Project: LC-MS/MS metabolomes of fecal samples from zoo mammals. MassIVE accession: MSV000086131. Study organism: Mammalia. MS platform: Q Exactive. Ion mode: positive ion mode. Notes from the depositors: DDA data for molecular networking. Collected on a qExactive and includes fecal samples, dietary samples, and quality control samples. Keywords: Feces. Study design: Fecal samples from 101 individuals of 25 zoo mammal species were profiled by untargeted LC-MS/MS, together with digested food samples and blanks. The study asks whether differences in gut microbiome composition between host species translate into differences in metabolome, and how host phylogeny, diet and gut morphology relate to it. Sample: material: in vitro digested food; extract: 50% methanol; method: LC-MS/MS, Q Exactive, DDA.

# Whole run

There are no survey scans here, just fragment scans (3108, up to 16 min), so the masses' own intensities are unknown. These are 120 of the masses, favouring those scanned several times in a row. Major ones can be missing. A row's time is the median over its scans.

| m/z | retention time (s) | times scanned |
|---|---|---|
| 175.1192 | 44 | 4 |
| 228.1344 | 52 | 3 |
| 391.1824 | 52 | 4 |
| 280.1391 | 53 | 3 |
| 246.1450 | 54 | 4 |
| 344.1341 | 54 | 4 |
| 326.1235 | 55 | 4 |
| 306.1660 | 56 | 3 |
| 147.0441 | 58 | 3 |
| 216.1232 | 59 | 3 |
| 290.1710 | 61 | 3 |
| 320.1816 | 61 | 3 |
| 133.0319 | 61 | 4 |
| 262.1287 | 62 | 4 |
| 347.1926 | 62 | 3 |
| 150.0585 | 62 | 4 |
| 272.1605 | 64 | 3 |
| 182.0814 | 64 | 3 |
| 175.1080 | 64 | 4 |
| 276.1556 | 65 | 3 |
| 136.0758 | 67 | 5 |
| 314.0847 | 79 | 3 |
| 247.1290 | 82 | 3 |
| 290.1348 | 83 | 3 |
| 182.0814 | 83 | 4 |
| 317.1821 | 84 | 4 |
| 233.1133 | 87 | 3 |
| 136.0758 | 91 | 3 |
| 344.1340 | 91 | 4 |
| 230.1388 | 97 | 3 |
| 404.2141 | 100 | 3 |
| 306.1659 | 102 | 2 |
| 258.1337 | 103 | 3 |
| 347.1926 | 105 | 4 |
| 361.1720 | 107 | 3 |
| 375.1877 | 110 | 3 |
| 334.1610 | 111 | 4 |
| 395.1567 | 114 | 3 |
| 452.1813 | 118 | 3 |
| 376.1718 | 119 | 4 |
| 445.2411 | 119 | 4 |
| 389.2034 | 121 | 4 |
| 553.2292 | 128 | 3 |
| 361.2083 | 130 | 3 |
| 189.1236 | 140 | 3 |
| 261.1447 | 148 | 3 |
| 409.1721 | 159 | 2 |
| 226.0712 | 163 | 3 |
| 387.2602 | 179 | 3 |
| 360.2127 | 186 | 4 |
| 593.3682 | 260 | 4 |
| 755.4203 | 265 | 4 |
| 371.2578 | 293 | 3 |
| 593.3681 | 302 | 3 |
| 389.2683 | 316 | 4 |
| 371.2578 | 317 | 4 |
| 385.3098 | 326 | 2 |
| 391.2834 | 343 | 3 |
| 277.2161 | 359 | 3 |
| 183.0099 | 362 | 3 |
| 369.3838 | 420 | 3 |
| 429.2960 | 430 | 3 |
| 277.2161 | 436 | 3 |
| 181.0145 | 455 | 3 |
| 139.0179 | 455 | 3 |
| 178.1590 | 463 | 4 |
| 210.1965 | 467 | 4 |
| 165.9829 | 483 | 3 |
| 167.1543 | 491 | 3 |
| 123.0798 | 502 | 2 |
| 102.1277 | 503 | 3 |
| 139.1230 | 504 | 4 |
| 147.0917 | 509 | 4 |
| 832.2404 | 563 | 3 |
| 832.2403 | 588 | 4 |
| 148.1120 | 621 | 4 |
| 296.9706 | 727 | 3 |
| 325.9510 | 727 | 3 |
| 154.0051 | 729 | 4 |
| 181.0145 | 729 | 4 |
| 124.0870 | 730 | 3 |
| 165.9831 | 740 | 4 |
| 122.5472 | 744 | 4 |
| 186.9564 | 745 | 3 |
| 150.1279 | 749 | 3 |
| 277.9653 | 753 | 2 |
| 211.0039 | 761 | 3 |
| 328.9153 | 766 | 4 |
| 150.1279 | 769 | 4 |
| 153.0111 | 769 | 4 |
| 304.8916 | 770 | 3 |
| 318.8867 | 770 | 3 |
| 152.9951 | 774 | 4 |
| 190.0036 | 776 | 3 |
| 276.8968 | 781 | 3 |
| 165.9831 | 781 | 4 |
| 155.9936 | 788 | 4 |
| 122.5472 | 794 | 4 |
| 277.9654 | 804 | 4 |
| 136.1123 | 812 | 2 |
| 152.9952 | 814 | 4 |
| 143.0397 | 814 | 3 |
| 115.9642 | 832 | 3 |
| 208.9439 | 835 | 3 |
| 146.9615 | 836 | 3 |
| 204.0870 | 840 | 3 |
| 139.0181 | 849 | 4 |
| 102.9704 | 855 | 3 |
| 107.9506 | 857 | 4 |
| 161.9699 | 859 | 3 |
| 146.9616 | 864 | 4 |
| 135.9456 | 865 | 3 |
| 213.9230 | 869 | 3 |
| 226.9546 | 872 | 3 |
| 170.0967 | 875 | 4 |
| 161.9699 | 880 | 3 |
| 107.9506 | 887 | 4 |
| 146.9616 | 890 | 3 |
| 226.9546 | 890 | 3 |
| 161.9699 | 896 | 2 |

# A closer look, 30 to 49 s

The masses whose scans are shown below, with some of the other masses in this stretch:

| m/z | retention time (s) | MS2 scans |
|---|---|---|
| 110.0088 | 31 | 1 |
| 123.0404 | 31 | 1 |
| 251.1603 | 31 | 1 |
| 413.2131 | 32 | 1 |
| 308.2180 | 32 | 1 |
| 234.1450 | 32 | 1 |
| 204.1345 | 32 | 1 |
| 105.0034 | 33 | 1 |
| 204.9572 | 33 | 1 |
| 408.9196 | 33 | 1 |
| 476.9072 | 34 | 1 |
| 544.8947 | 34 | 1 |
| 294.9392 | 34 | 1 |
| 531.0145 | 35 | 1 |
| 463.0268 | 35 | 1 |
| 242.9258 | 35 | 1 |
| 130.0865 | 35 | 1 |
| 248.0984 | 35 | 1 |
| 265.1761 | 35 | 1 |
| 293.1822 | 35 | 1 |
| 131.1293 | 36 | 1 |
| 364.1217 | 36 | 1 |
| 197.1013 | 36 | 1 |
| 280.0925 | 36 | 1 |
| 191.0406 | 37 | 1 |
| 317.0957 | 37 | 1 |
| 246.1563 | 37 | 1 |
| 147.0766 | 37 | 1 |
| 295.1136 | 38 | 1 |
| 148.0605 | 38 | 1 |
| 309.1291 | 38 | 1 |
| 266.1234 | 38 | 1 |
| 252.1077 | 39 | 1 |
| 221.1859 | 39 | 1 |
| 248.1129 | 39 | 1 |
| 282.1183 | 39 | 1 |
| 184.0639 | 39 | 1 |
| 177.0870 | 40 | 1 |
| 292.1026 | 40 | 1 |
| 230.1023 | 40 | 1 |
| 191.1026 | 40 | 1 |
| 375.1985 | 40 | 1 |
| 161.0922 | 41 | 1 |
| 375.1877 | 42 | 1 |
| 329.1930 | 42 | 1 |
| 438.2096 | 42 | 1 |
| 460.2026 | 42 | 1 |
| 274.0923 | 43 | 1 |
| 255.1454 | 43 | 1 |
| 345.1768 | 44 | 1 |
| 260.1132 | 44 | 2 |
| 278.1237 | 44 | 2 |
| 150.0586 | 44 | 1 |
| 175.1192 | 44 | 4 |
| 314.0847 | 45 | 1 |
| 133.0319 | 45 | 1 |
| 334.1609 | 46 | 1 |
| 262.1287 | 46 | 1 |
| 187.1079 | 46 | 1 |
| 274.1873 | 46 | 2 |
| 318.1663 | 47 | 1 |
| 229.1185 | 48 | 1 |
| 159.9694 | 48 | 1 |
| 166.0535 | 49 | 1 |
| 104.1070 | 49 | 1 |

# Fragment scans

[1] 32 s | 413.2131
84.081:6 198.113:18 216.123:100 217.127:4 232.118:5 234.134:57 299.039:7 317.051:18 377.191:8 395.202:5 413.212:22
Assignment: Likely formula C16H32N2O10 ([M+H]+, ion C16H33N2O10+). Likely class: Organooxygen compounds.
Fragment ions: 413.212 C16H33N2O10+ precursor; 395.202 C16H31N2O9+ loss of H2O; 377.191 C16H29N2O8+ loss of 2 H2O; 234.134 C10H20NO5+; 232.118 C10H18NO5+; 216.123 C10H18NO4+; 198.113 C10H16NO3+; 84.081 C5H10N+
Possible structures for C16H32N2O10 [M+H]+ (probability): O=C(CNCCCCNCC(=O)C(O)C(O)C(O)CO)C(O)C(O)C(O)CO (in silico) (6%); OC1COC(O)(CNCCCCNCC2(O)OCC(O)C(O)C2O)C(O)C1O (in silico) (5%); not listed (89%)

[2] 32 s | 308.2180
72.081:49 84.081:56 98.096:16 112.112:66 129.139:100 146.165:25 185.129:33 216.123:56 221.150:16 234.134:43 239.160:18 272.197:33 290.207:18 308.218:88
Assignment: Likely formula C13H29N3O5 ([M+H]+, ion C13H30N3O5+). Likely class: Organooxygen compounds.
Fragment ions: 308.218 C13H30N3O5+ precursor; 290.207 C13H28N3O4+ loss of H2O; 272.197 C13H26N3O3+ loss of 2 H2O; 239.160 C9H23N2O5+ loss of C4H7N; 234.134 C10H20NO5+ loss of C3H10N2; 221.150 C9H21N2O4+ loss of C4H9NO; 216.123 C10H18NO4+; 146.165 C7H20N3+; 129.139 C7H17N2+; 112.112 C7H14N+; 98.096 C6H12N+; 84.081 C5H10N+; 72.081 C4H10N+

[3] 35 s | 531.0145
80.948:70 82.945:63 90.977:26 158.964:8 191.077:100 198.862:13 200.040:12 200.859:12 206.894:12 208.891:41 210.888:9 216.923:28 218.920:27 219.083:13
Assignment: Reads as inorganic or metal-containing ion.

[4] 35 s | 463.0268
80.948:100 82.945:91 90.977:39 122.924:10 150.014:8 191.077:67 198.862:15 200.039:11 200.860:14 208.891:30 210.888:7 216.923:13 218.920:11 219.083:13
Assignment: Reads as inorganic or metal-containing ion.

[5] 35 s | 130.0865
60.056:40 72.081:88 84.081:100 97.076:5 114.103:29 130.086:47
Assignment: Composition C6H12NO2+; not identified further. May be an in-source fragment.
Fragment ions: 130.086 C6H12NO2+ precursor; 84.081 C5H10N+ loss of CH2O2; 72.081 C4H10N+ loss of C2H2O2

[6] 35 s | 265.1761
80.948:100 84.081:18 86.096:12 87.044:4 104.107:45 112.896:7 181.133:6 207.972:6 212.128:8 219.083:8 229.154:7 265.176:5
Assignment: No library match. No confident formula. Fragments with one fitting formula: 104.107 C5H14NO+, 86.096 C5H12N+, 84.081 C5H10N+. Possible markers: 104.107 (choline), 84.081 (lysine or pipecolate immonium).

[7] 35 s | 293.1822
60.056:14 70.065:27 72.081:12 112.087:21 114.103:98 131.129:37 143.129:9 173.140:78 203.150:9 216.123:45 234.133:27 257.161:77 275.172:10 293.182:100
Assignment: Likely formula C11H24N4O5 ([M+H]+, ion C11H25N4O5+). Likely class: Organooxygen compounds.
Fragment ions: 293.182 C11H25N4O5+ precursor; 275.172 C11H23N4O4+ loss of H2O; 257.161 C11H21N4O3+ loss of 2 H2O; 234.133 C10H20NO5+ loss of CH5N3; 216.123 C10H18NO4+ loss of CH7N3O; 203.150 C8H19N4O2+ loss of C3H6O3; 173.140 C7H17N4O+; 143.129 C6H15N4+; 131.129 C5H15N4+; 114.103 C5H12N3+; 112.087 C5H10N3+; 72.081 C4H10N+; 70.065 C4H8N+
Possible structures for C11H24N4O5 [M+H]+ (probability): NC(N)=NCCCCNCC(=O)C(O)C(O)C(O)CO (in silico) (10%); NC(N)=NCCCCNC(C=O)C(O)C(O)C(O)CO (in silico) (5%); NC(N)=NCCCCNCC1(O)OCC(O)C(O)C1O (in silico) (3%); not listed (82%)

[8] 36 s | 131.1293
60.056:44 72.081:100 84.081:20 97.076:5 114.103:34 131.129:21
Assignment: Level 2: Agmatine | C5H14N4 | [M+H]+ | C(N)CCCNC(=N)N. (Organonitrogen compounds).
Fragment ions: 131.129 C5H15N4+ precursor; 114.103 C5H12N3+ loss of NH3; 72.081 C4H10N+ from *CCCCN

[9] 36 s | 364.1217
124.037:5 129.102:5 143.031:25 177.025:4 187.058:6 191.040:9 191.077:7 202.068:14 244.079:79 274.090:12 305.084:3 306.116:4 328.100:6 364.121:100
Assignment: Likely formula C12H23NO10 ([M+Na]+, ion C12H23NNaO10+).
Fragment ions: 364.121 C12H23NNaO10+ precursor; 306.116 C10H21NNaO8+ loss of C2H2O2; 305.084 C10H18NaO9+ loss of C2H5NO; 274.090 C9H17NNaO7+ loss of C3H6O3; 244.079 C8H15NNaO6+; 202.068 C6H13NNaO5+; 187.058 C6H12NaO5+; 143.031 C4H8NaO4+; 124.037 C4H7NNaO2+

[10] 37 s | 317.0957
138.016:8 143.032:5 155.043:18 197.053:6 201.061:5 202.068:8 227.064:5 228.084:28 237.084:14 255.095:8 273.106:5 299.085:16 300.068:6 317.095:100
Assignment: Likely formula C10H18N2O8 ([M+Na]+, ion C10H18N2NaO8+). Likely class: Carboxylic acids and derivatives.
Fragment ions: 317.095 C10H18N2NaO8+ precursor; 300.068 C10H15NNaO8+ loss of NH3; 299.085 C10H16N2NaO7+ loss of H2O; 273.106 C9H18N2NaO6+ loss of CO2; 255.095 C9H16N2NaO5+ loss of CH2O3; 237.084 C9H14N2NaO4+ loss of CH4O4; 228.084 C8H15NNaO5+ loss of C2H3NO3; 227.064 C7H12N2NaO5+ loss of C3H6O3; 202.068 C6H13NNaO5+; 201.061 C5H13O8+; 197.053 C6H10N2NaO4+; 155.043 C4H8N2NaO3+; 143.032 C4H8NaO4+; 138.016 C4H5NNaO3+
Possible structures for C10H18N2O8 [M+Na]+ (probability): NC(=O)CC(NC(C=O)C(O)C(O)C(O)CO)C(=O)O (in silico) (8%); NC(=O)CC(NC1OC(CO)C(O)C(O)C1O)C(=O)O (7%); NC(=O)CC(NCC1(O)OCC(O)C(O)C1O)C(=O)O (5%); NC(=O)CC(NC1C(O)OC(CO)C(O)C1O)C(=O)O (in silico) (4%); not listed (76%)

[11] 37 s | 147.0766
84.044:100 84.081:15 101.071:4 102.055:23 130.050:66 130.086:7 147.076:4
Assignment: Neutral formula C5H10N2O3 ([M+H]+); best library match Glutamine, SMILES N=C(O)CCC(N)C(=O)O. Compound class: Organic acids and derivatives > Carboxylic acids and derivatives.
Fragment ions: 147.076 C5H11N2O3+ precursor; 130.050 C5H8NO3+ loss of NH3; 102.055 C4H8NO2+ loss of CH3NO; 101.071 C4H9N2O+ loss of CH2O2; 84.044 C4H6NO+ loss of CH5NO2

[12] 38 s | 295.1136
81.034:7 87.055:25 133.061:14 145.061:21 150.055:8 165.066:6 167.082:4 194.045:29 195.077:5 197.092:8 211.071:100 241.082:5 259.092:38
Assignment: Comes out with scan 10, and together they fit one molecule, C10H18N2O8, as [M+Na]+ there and [M+H]+ here. So this ion is probably C10H19N2O8+.
Fragment ions: 259.092 C10H15N2O6+ loss of 2 H2O; 241.082 C10H13N2O5+ loss of 3 H2O; 211.071 C9H11N2O4+; 197.092 C9H13N2O3+; 195.077 C9H11N2O3+; 194.045 C9H8NO4+; 167.082 C8H11N2O2+; 165.066 C8H9N2O2+; 150.055 C8H8NO2+; 145.061 C5H9N2O3+; 133.061 C4H9N2O3+; 87.055 C3H7N2O+; 81.034 C5H5O+
Possible structures for C10H18N2O8 [M+H]+ (probability): Fructose-asparagine, NC(=O)CC(NCC(=O)C(O)C(O)C(O)CO)C(=O)O (31%); NC(=O)CC(NCC1(O)OCC(O)C(O)C1O)C(=O)O (4%); NC(=O)CC(NC(C=O)C(O)C(O)C(O)CO)C(=O)O (in silico) (4%); not listed (61%)

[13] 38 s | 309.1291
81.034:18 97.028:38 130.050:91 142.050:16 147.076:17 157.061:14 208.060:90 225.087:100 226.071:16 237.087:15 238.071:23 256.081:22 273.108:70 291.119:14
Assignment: Likely formula C11H20N2O8 ([M+H]+, ion C11H21N2O8+). Likely class: Carboxylic acids and derivatives.
Fragment ions: 291.119 C11H19N2O7+ loss of H2O; 273.108 C11H17N2O6+ loss of 2 H2O; 256.081 C11H14NO6+ loss of 2 H2O + NH3; 238.071 C11H12NO5+; 237.087 C11H13N2O4+; 226.071 C10H12NO5+; 225.087 C10H13N2O4+; 208.060 C10H10NO4+; 157.061 C6H9N2O3+; 147.076 C5H11N2O3+; 142.050 C6H8NO3+; 130.050 C5H8NO3+; 97.028 C5H5O2+; 81.034 C5H5O+
Possible structures for C11H20N2O8 [M+H]+ (probability): NC(=O)CCC(NCC(=O)C(O)C(O)C(O)CO)C(=O)O (45%); NC(=O)CCC(NC(C=O)C(O)C(O)C(O)CO)C(=O)O (in silico) (3%); not listed (52%)

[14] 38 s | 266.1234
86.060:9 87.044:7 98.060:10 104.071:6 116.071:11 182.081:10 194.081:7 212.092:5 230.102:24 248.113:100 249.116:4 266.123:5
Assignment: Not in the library, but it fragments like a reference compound (O=CC(NCC(O)CO)C(O)C(O)C(O)CO) offset by +12.0000 = +C. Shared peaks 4, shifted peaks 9. So [M+H]+ of C10H19NO7. The link is tentative.
Fragment ions: 266.123 C10H20NO7+ precursor; 248.113 C10H18NO6+ loss of H2O; 230.102 C10H16NO5+ loss of 2 H2O; 212.092 C10H14NO4+ loss of 3 H2O; 194.081 C10H12NO3+; 182.081 C9H12NO3+; 116.071 C5H10NO2+; 104.071 C4H10NO2+; 98.060 C5H8NO+; 86.060 C4H8NO+

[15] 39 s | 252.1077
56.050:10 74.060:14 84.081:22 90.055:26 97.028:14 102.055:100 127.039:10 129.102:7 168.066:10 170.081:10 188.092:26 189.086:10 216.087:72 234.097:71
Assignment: Composition C9H18NO7+; not identified further. Likely class: Carboxylic acids and derivatives.
Fragment ions: 234.097 C9H16NO6+ loss of H2O; 216.087 C9H14NO5+ loss of 2 H2O; 188.092 C8H14NO4+ loss of CH2O2 + H2O; 170.081 C8H12NO3+; 168.066 C8H10NO3+; 127.039 C6H7O3+; 102.055 C4H8NO2+; 97.028 C5H5O2+; 90.055 C3H8NO2+; 84.081 C5H10N+; 74.060 C3H8NO+; 56.050 C3H6N+

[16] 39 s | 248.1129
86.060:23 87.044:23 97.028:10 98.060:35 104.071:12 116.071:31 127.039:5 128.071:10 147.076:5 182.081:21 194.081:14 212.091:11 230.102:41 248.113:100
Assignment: Comes out with scan 14, and together they fit one molecule, C10H19NO7, as [M+H]+ there and [M+H-H2O]+ here. That would make the ion C10H18NO6+.
Fragment ions: 248.113 C10H18NO6+ precursor; 230.102 C10H16NO5+ loss of H2O; 212.091 C10H14NO4+ loss of 2 H2O; 194.081 C10H12NO3+ loss of 3 H2O; 182.081 C9H12NO3+; 128.071 C6H10NO2+; 127.039 C6H7O3+; 116.071 C5H10NO2+; 104.071 C4H10NO2+; 98.060 C5H8NO+; 97.028 C5H5O2+; 87.044 C4H7O2+; 86.060 C4H8NO+

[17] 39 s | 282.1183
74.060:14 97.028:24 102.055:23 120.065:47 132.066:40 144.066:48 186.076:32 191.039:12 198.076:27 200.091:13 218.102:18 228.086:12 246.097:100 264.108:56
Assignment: Likely formula C10H19NO8 ([M+H]+, ion C10H20NO8+).
Fragment ions: 264.108 C10H18NO7+ loss of H2O; 246.097 C10H16NO6+ loss of 2 H2O; 228.086 C10H14NO5+ loss of 3 H2O; 218.102 C9H16NO5+ loss of CH2O2 + H2O; 200.091 C9H14NO4+; 198.076 C9H12NO4+; 186.076 C8H12NO4+; 144.066 C6H10NO3+; 132.066 C5H10NO3+; 120.065 C4H10NO3+; 102.055 C4H8NO2+; 97.028 C5H5O2+; 74.060 C3H8NO+
Possible structures for C10H19NO8 [M+H]+ (probability): CC(O)C(NCC1(O)OCC(O)C(O)C1O)C(=O)O (9%); CC(O)C(NCC(=O)C(O)C(O)C(O)CO)C(=O)O (6%); CC(O)C(NC(C=O)C(O)C(O)C(O)CO)C(=O)O (in silico) (6%); N-(1-Deoxy-1-fructosyl)threonine, CC(O)C(NCC1(O)OC(CO)C(O)C1O)C(=O)O (4%); not listed (75%)

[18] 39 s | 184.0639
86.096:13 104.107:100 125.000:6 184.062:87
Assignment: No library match. Formula candidates: C5H14NO4S+ 0.53. Under C5H14NO4S+: assigned product ions: 104.107 C5H14NO+, 86.096 C5H12N+. Losses from the precursor: SO3 to 104.107.

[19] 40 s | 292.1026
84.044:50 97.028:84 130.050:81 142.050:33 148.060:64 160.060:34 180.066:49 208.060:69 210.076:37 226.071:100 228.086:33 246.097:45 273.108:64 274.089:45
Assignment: Composition C11H18NO8+; not identified further. Likely class: Carboxylic acids and derivatives.
Fragment ions: 246.097 C10H16NO6+ loss of CH2O2; 228.086 C10H14NO5+ loss of CH2O2 + H2O; 226.071 C10H12NO5+; 210.076 C10H12NO4+; 208.060 C10H10NO4+; 180.066 C9H10NO3+; 160.060 C6H10NO4+; 148.060 C5H10NO4+; 142.050 C6H8NO3+; 130.050 C5H8NO3+; 97.028 C5H5O2+; 84.044 C4H6NO+

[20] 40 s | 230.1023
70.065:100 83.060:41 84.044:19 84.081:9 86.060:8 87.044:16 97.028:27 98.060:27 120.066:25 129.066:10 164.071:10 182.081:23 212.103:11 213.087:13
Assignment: Elutes with scan 14, and the two masses fit one molecule, C10H19NO7, as [M+H]+ there and [M+H-2H2O]+ here. That would make the ion C10H16NO5+.
Fragment ions: 182.081 C9H12NO3+ loss of CH4O2; 164.071 C9H10NO2+; 120.066 C4H10NO3+; 98.060 C5H8NO+; 97.028 C5H5O2+; 87.044 C4H7O2+; 86.060 C4H8NO+; 84.081 C5H10N+; 84.044 C4H6NO+; 70.065 C4H8N+

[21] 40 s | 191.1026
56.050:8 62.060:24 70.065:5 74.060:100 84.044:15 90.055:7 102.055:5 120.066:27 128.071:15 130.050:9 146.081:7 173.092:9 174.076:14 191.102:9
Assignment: Likely formula C7H14N2O4 ([M+H]+, ion C7H15N2O4+). Likely class: Carboxylic acids and derivatives.
Fragment ions: 191.102 C7H15N2O4+ precursor; 174.076 C7H12NO4+ loss of NH3; 173.092 C7H13N2O3+ loss of H2O; 146.081 C6H12NO3+ loss of CH3NO; 130.050 C5H8NO3+ loss of C2H7NO; 128.071 C6H10NO2+ loss of CH5NO2; 120.066 C4H10NO3+ loss of C3H5NO; 102.055 C4H8NO2+ loss of C3H7NO2; 90.055 C3H8NO2+; 84.044 C4H6NO+; 74.060 C3H8NO+; 70.065 C4H8N+; 62.060 C2H8NO+; 56.050 C3H6N+

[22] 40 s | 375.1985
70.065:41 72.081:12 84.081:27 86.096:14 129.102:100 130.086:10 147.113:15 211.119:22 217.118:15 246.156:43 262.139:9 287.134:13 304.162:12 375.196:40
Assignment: Best ion formula, uncertain: C14H27N6O6+.
Fragment ions: 375.196 C14H27N6O6+ precursor; 304.162 C11H22N5O5+ loss of C3H5NO; 287.134 C11H19N4O5+ loss of C3H8N2O; 262.139 C10H20N3O5+; 246.156 C9H20N5O3+; 217.118 C9H17N2O4+; 211.119 C9H15N4O2+; 147.113 C6H15N2O2+; 130.086 C6H12NO2+; 129.102 C6H13N2O+; 86.096 C5H12N+; 84.081 C5H10N+; 72.081 C4H10N+; 70.065 C4H8N+

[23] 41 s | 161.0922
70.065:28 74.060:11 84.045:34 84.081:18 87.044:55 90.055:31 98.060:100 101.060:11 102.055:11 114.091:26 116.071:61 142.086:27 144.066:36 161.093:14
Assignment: Likely formula C6H12N2O3 ([M+H]+, ion C6H13N2O3+). Likely class: Carboxylic acids and derivatives.
Fragment ions: 161.093 C6H13N2O3+ precursor; 144.066 C6H10NO3+ loss of NH3; 116.071 C5H10NO2+ loss of CH3NO; 102.055 C4H8NO2+ loss of C2H5NO; 101.060 C5H9O2+ loss of CH4N2O; 98.060 C5H8NO+ loss of CH5NO2; 90.055 C3H8NO2+ loss of C3H5NO; 87.044 C4H7O2+ loss of C2H6N2O; 84.081 C5H10N+ loss of CH3NO3; 84.045 C4H6NO+ loss of C2H7NO2; 74.060 C3H8NO+ loss of C3H5NO2; 70.065 C4H8N+ loss of C2H5NO3

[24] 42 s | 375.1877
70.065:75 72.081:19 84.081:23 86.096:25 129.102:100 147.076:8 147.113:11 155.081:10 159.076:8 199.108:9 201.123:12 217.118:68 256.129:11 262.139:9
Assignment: Likely formula C15H26N4O7 ([M+H]+, ion C15H27N4O7+). Likely class: Polypeptides.
Fragment ions: 262.139 C10H20N3O5+; 256.129 C11H18N3O4+; 217.118 C9H17N2O4+; 201.123 C9H17N2O3+; 199.108 C9H15N2O3+; 159.076 C6H11N2O3+; 155.081 C7H11N2O2+; 147.113 C6H15N2O2+; 147.076 C5H11N2O3+; 129.102 C6H13N2O+; 86.096 C5H12N+; 84.081 C5H10N+; 72.081 C4H10N+; 70.065 C4H8N+

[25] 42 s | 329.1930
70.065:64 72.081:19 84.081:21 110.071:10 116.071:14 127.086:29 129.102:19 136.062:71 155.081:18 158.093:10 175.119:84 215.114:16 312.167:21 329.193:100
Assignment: Likely formula C13H24N6O4 ([M+H]+, ion C13H25N6O4+).
Fragment ions: 329.193 C13H25N6O4+ precursor; 312.167 C13H22N5O4+ loss of NH3; 215.114 C8H15N4O3+; 175.119 C6H15N4O2+; 158.093 C6H12N3O2+; 155.081 C7H11N2O2+; 136.062 C5H6N5+; 129.102 C6H13N2O+; 127.086 C6H11N2O+; 116.071 C5H10NO2+; 110.071 C5H8N3+; 84.081 C5H10N+; 72.081 C4H10N+; 70.065 C4H8N+
Possible structures for C13H24N6O4 [M+H]+ (probability): H-Gly-Pro-Arg-OH, NCC(=O)N1CCCC1C(=O)NC(CCCN=C(N)N)C(=O)O (24%); prolylglycylarginine, NC(N)=NCCCC(NC(=O)CNC(=O)C1CCCN1)C(=O)O (4%); not listed (72%)

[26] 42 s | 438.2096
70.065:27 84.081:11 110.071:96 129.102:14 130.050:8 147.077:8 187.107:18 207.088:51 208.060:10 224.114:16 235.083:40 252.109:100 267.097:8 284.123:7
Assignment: Likely formula C18H27N7O6 ([M+H]+, ion C18H28N7O6+). Likely class: Polypeptides.
Fragment ions: 267.097 C12H15N2O5+; 252.109 C10H14N5O3+; 235.083 C10H11N4O3+; 224.114 C9H14N5O2+; 208.060 C10H10NO4+; 207.088 C9H11N4O2+; 187.107 C8H15N2O3+; 147.077 C5H11N2O3+; 130.050 C5H8NO3+; 129.102 C6H13N2O+; 110.071 C5H8N3+; 84.081 C5H10N+; 70.065 C4H8N+
Possible structures for C18H27N7O6 [M+H]+ (probability): CC(NC(=O)C1CCCN1C(=O)C(CC(N)=O)NC(=O)C(N)Cc1cnc[nH]1)C(=O)O (in silico) (22%); not listed (78%)

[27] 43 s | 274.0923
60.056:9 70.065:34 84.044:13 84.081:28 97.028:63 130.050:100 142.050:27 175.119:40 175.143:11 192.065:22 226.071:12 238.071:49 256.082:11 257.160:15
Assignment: Composition C11H16NO7+; not identified further.
Fragment ions: 256.082 C11H14NO6+ loss of H2O; 238.071 C11H12NO5+ loss of 2 H2O; 226.071 C10H12NO5+ loss of CH4O2; 192.065 C10H10NO3+; 142.050 C6H8NO3+; 130.050 C5H8NO3+; 97.028 C5H5O2+; 84.081 C5H10N+; 84.044 C4H6NO+; 70.065 C4H8N+

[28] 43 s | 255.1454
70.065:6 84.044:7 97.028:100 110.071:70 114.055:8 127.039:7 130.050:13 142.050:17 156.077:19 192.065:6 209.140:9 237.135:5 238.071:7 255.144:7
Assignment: Likely formula C11H18N4O3 ([M+H]+, ion C11H19N4O3+). Likely class: Carboxylic acids and derivatives.
Fragment ions: 255.144 C11H19N4O3+ precursor; 237.135 C11H17N4O2+ loss of H2O; 209.140 C10H17N4O+ loss of CH2O2; 156.077 C6H10N3O2+ loss of C5H9NO; 142.050 C6H8NO3+; 130.050 C5H8NO3+; 127.039 C6H7O3+; 114.055 C5H8NO2+; 110.071 C5H8N3+; 97.028 C5H5O2+; 84.044 C4H6NO+; 70.065 C4H8N+

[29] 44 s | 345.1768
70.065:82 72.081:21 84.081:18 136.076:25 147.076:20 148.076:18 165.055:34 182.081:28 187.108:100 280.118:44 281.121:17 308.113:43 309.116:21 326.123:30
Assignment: Best ion formula, uncertain: C14H25N4O6+.
Fragment ions: 187.108 C8H15N2O3+; 182.081 C9H12NO3+; 165.055 C9H9O3+; 148.076 C9H10NO+; 147.076 C5H11N2O3+; 136.076 C8H10NO+; 84.081 C5H10N+; 72.081 C4H10N+; 70.065 C4H8N+
Possible structures for C14H24N4O6 [M+H]+ (probability): Pro-Thr-Gln, CC(O)C(NC(=O)C1CCCN1)C(=O)NC(CCC(N)=O)C(=O)O (8%); Thr-Pro-Gln, CC(O)C(N)C(=O)N1CCCC1C(=O)NC(CCC(N)=O)C(=O)O (5%); CC(NC(=O)C1CCCN1C(=O)C(C)NC(=O)C(N)CO)C(=O)O (in silico) (4%); CC(NC(=O)C1CCCN1C(=O)C(NC(=O)CN)C(C)O)C(=O)O (in silico) (3%); not listed (80%)

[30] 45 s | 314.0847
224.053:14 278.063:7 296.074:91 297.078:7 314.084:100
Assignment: Tentatively N-Fructosyl pyroglutamate, O=C(O)C1CCC(=O)N1CC1(O)OC(CO)C(O)C1O or a related isomer (C11H17NO8, [M+Na]+).
Fragment ions: 314.084 C11H17NNaO8+ precursor; 296.074 C11H15NNaO7+ loss of H2O; 224.053 C8H11NNaO5+ loss of C3H6O3
Possible structures for C11H17NO8 [M+Na]+ (probability): N-Fructosyl pyroglutamate, O=C(O)C1CCC(=O)N1CC1(O)OC(CO)C(O)C1O (9%); O=C(O)C1CCC(=O)N1CC1(O)OCC(O)C(O)C1O (9%); not listed (82%)

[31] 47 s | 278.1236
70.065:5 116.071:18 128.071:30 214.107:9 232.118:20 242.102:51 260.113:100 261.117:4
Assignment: Likely formula C11H19NO7 ([M+H]+, ion C11H20NO7+). Likely class: Carboxylic acids and derivatives.
Fragment ions: 260.113 C11H18NO6+ loss of H2O; 242.102 C11H16NO5+ loss of 2 H2O; 232.118 C10H18NO5+ loss of CH2O2; 214.107 C10H16NO4+ loss of CH2O2 + H2O; 128.071 C6H10NO2+; 116.071 C5H10NO2+; 70.065 C4H8N+
Possible structures for C11H19NO7 [M+H]+ (probability): N-(1-Deoxy-1-fructosyl)proline, O=C(O)C1CCCN1CC1(O)OC(CO)C(O)C1O (27%); O=C(O)C1CCCN1CC1(O)OCC(O)C(O)C1O (16%); O=C(OCC1OC(O)C(O)C(O)C1O)C1CCCN1 (4%); O=CC(O)C(O)C(O)C(O)CN1CCCC1C(=O)O (in silico) (4%); not listed (49%)

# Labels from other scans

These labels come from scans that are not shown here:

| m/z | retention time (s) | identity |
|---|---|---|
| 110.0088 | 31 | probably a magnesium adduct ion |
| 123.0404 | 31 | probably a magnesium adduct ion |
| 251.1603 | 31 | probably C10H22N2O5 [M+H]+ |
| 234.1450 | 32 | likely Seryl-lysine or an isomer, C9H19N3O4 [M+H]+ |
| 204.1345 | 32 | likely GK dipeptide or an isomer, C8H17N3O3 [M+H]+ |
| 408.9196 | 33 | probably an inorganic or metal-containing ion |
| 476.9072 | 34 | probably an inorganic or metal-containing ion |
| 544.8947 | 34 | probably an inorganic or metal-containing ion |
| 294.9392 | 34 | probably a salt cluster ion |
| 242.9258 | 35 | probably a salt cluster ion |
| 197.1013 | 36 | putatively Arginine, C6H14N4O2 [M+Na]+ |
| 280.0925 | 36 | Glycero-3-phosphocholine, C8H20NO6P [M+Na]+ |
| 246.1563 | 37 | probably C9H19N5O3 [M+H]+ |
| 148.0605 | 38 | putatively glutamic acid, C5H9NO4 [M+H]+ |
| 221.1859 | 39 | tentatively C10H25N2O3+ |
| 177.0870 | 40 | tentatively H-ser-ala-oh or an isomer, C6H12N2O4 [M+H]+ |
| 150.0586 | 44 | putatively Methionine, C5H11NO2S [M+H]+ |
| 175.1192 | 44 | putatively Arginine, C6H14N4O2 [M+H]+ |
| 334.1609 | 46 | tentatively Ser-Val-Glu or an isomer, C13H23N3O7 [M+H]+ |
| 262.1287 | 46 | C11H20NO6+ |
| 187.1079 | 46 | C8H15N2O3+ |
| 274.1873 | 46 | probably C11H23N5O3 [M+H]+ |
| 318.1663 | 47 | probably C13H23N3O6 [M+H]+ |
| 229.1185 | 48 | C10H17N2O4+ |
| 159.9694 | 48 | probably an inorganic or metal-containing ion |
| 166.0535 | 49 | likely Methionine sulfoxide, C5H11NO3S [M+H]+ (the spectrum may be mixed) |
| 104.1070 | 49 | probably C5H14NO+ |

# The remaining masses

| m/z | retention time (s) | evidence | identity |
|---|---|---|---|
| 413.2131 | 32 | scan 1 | probably C16H32N2O10 [M+H]+ |
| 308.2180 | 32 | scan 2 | probably C13H29N3O5 [M+H]+ |
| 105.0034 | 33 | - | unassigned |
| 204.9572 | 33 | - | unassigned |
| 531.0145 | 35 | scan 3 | probably an inorganic or metal-containing ion |
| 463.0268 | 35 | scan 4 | probably an inorganic or metal-containing ion |
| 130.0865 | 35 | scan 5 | C6H12NO2+ |
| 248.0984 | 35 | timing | probably [M+2Na-H]+ of the molecule that gives 204.1345 (likely GK dipeptide or an isomer) |
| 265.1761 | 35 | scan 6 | unassigned |
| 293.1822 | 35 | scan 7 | probably C11H24N4O5 [M+H]+ |
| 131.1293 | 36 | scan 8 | putatively Agmatine, C5H14N4 [M+H]+ |
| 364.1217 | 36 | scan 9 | probably C12H23NO10 [M+Na]+ |
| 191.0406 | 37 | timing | probably [M+2Na-H]+ of the molecule that gives 147.0766 (putatively Glutamine) |
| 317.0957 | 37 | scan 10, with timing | probably [M+Na]+ of the molecule that gives 295.1136 (C10H18N2O8) |
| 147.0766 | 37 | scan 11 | putatively Glutamine, C5H10N2O3 [M+H]+ |
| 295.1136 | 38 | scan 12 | probably C10H18N2O8 [M+H]+ |
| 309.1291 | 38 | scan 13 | probably C11H20N2O8 [M+H]+ |
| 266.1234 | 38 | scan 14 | probably C10H19NO7 [M+H]+ |
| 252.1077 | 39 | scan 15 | C9H18NO7+ |
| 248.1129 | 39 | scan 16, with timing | probably [M+H-H2O]+ of the molecule that gives 266.1234 (C10H19NO7) |
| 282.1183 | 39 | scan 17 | probably C10H19NO8 [M+H]+ |
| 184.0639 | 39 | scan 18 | unassigned |
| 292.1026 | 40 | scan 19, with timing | probably [M+H]+ of the molecule that gives 314.0847 (tentatively N-Fructosyl pyroglutamate or an isomer) |
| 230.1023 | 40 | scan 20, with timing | probably [M+H-2H2O]+ of the molecule that gives 266.1234 (C10H19NO7) |
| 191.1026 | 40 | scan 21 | probably C7H14N2O4 [M+H]+ |
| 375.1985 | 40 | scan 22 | tentatively C14H27N6O6+ |
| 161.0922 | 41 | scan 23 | probably C6H12N2O3 [M+H]+ |
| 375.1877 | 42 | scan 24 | probably C15H26N4O7 [M+H]+ |
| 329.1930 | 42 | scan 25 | probably C13H24N6O4 [M+H]+ |
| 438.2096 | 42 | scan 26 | probably C18H27N7O6 [M+H]+ |
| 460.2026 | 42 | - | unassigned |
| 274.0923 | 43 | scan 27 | C11H16NO7+ |
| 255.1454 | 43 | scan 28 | probably C11H18N4O3 [M+H]+ |
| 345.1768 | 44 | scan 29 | tentatively C14H25N4O6+ |
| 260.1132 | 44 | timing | probably [M+H-H2O]+ of the molecule that gives 278.1237 (C11H19NO7) |
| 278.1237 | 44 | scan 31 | probably C11H19NO7 [M+H]+ |
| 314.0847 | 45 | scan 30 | tentatively N-Fructosyl pyroglutamate or an isomer, C11H17NO8 [M+Na]+ |
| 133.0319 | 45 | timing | probably [M+H-NH3]+ of the molecule that gives 150.0586 (putatively Methionine) |

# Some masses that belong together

- At 32 s, 2 masses probably come from one molecule, likely GK dipeptide or an isomer (C8H17N3O3): 204.1345 [M+H]+ and 248.0984 [M+2Na-H]+.
- At 37 s, 2 masses probably come from one molecule, putatively Glutamine (C5H10N2O3): 147.0766 [M+H]+ and 191.0406 [M+2Na-H]+.
- At 38 s, 2 masses probably come from one molecule, C10H18N2O8: 295.1136 [M+H]+ and 317.0957 [M+Na]+.
- At 38 s, 3 masses probably come from one molecule, C10H19NO7: 266.1234 [M+H]+, 248.1129 [M+H-H2O]+ and 230.1023 [M+H-2H2O]+.
- At 44 s, 2 masses probably come from one molecule, C11H19NO7: 278.1237 [M+H]+ and 260.1132 [M+H-H2O]+.
- At 44 s, 2 masses probably come from one molecule, putatively Methionine (C5H11NO2S): 150.0586 [M+H]+ and 133.0319 [M+H-NH3]+.
- At 45 s, 2 masses probably come from one molecule, tentatively N-Fructosyl pyroglutamate or an isomer (C11H17NO8): 314.0847 [M+Na]+ and 292.1026 [M+H]+.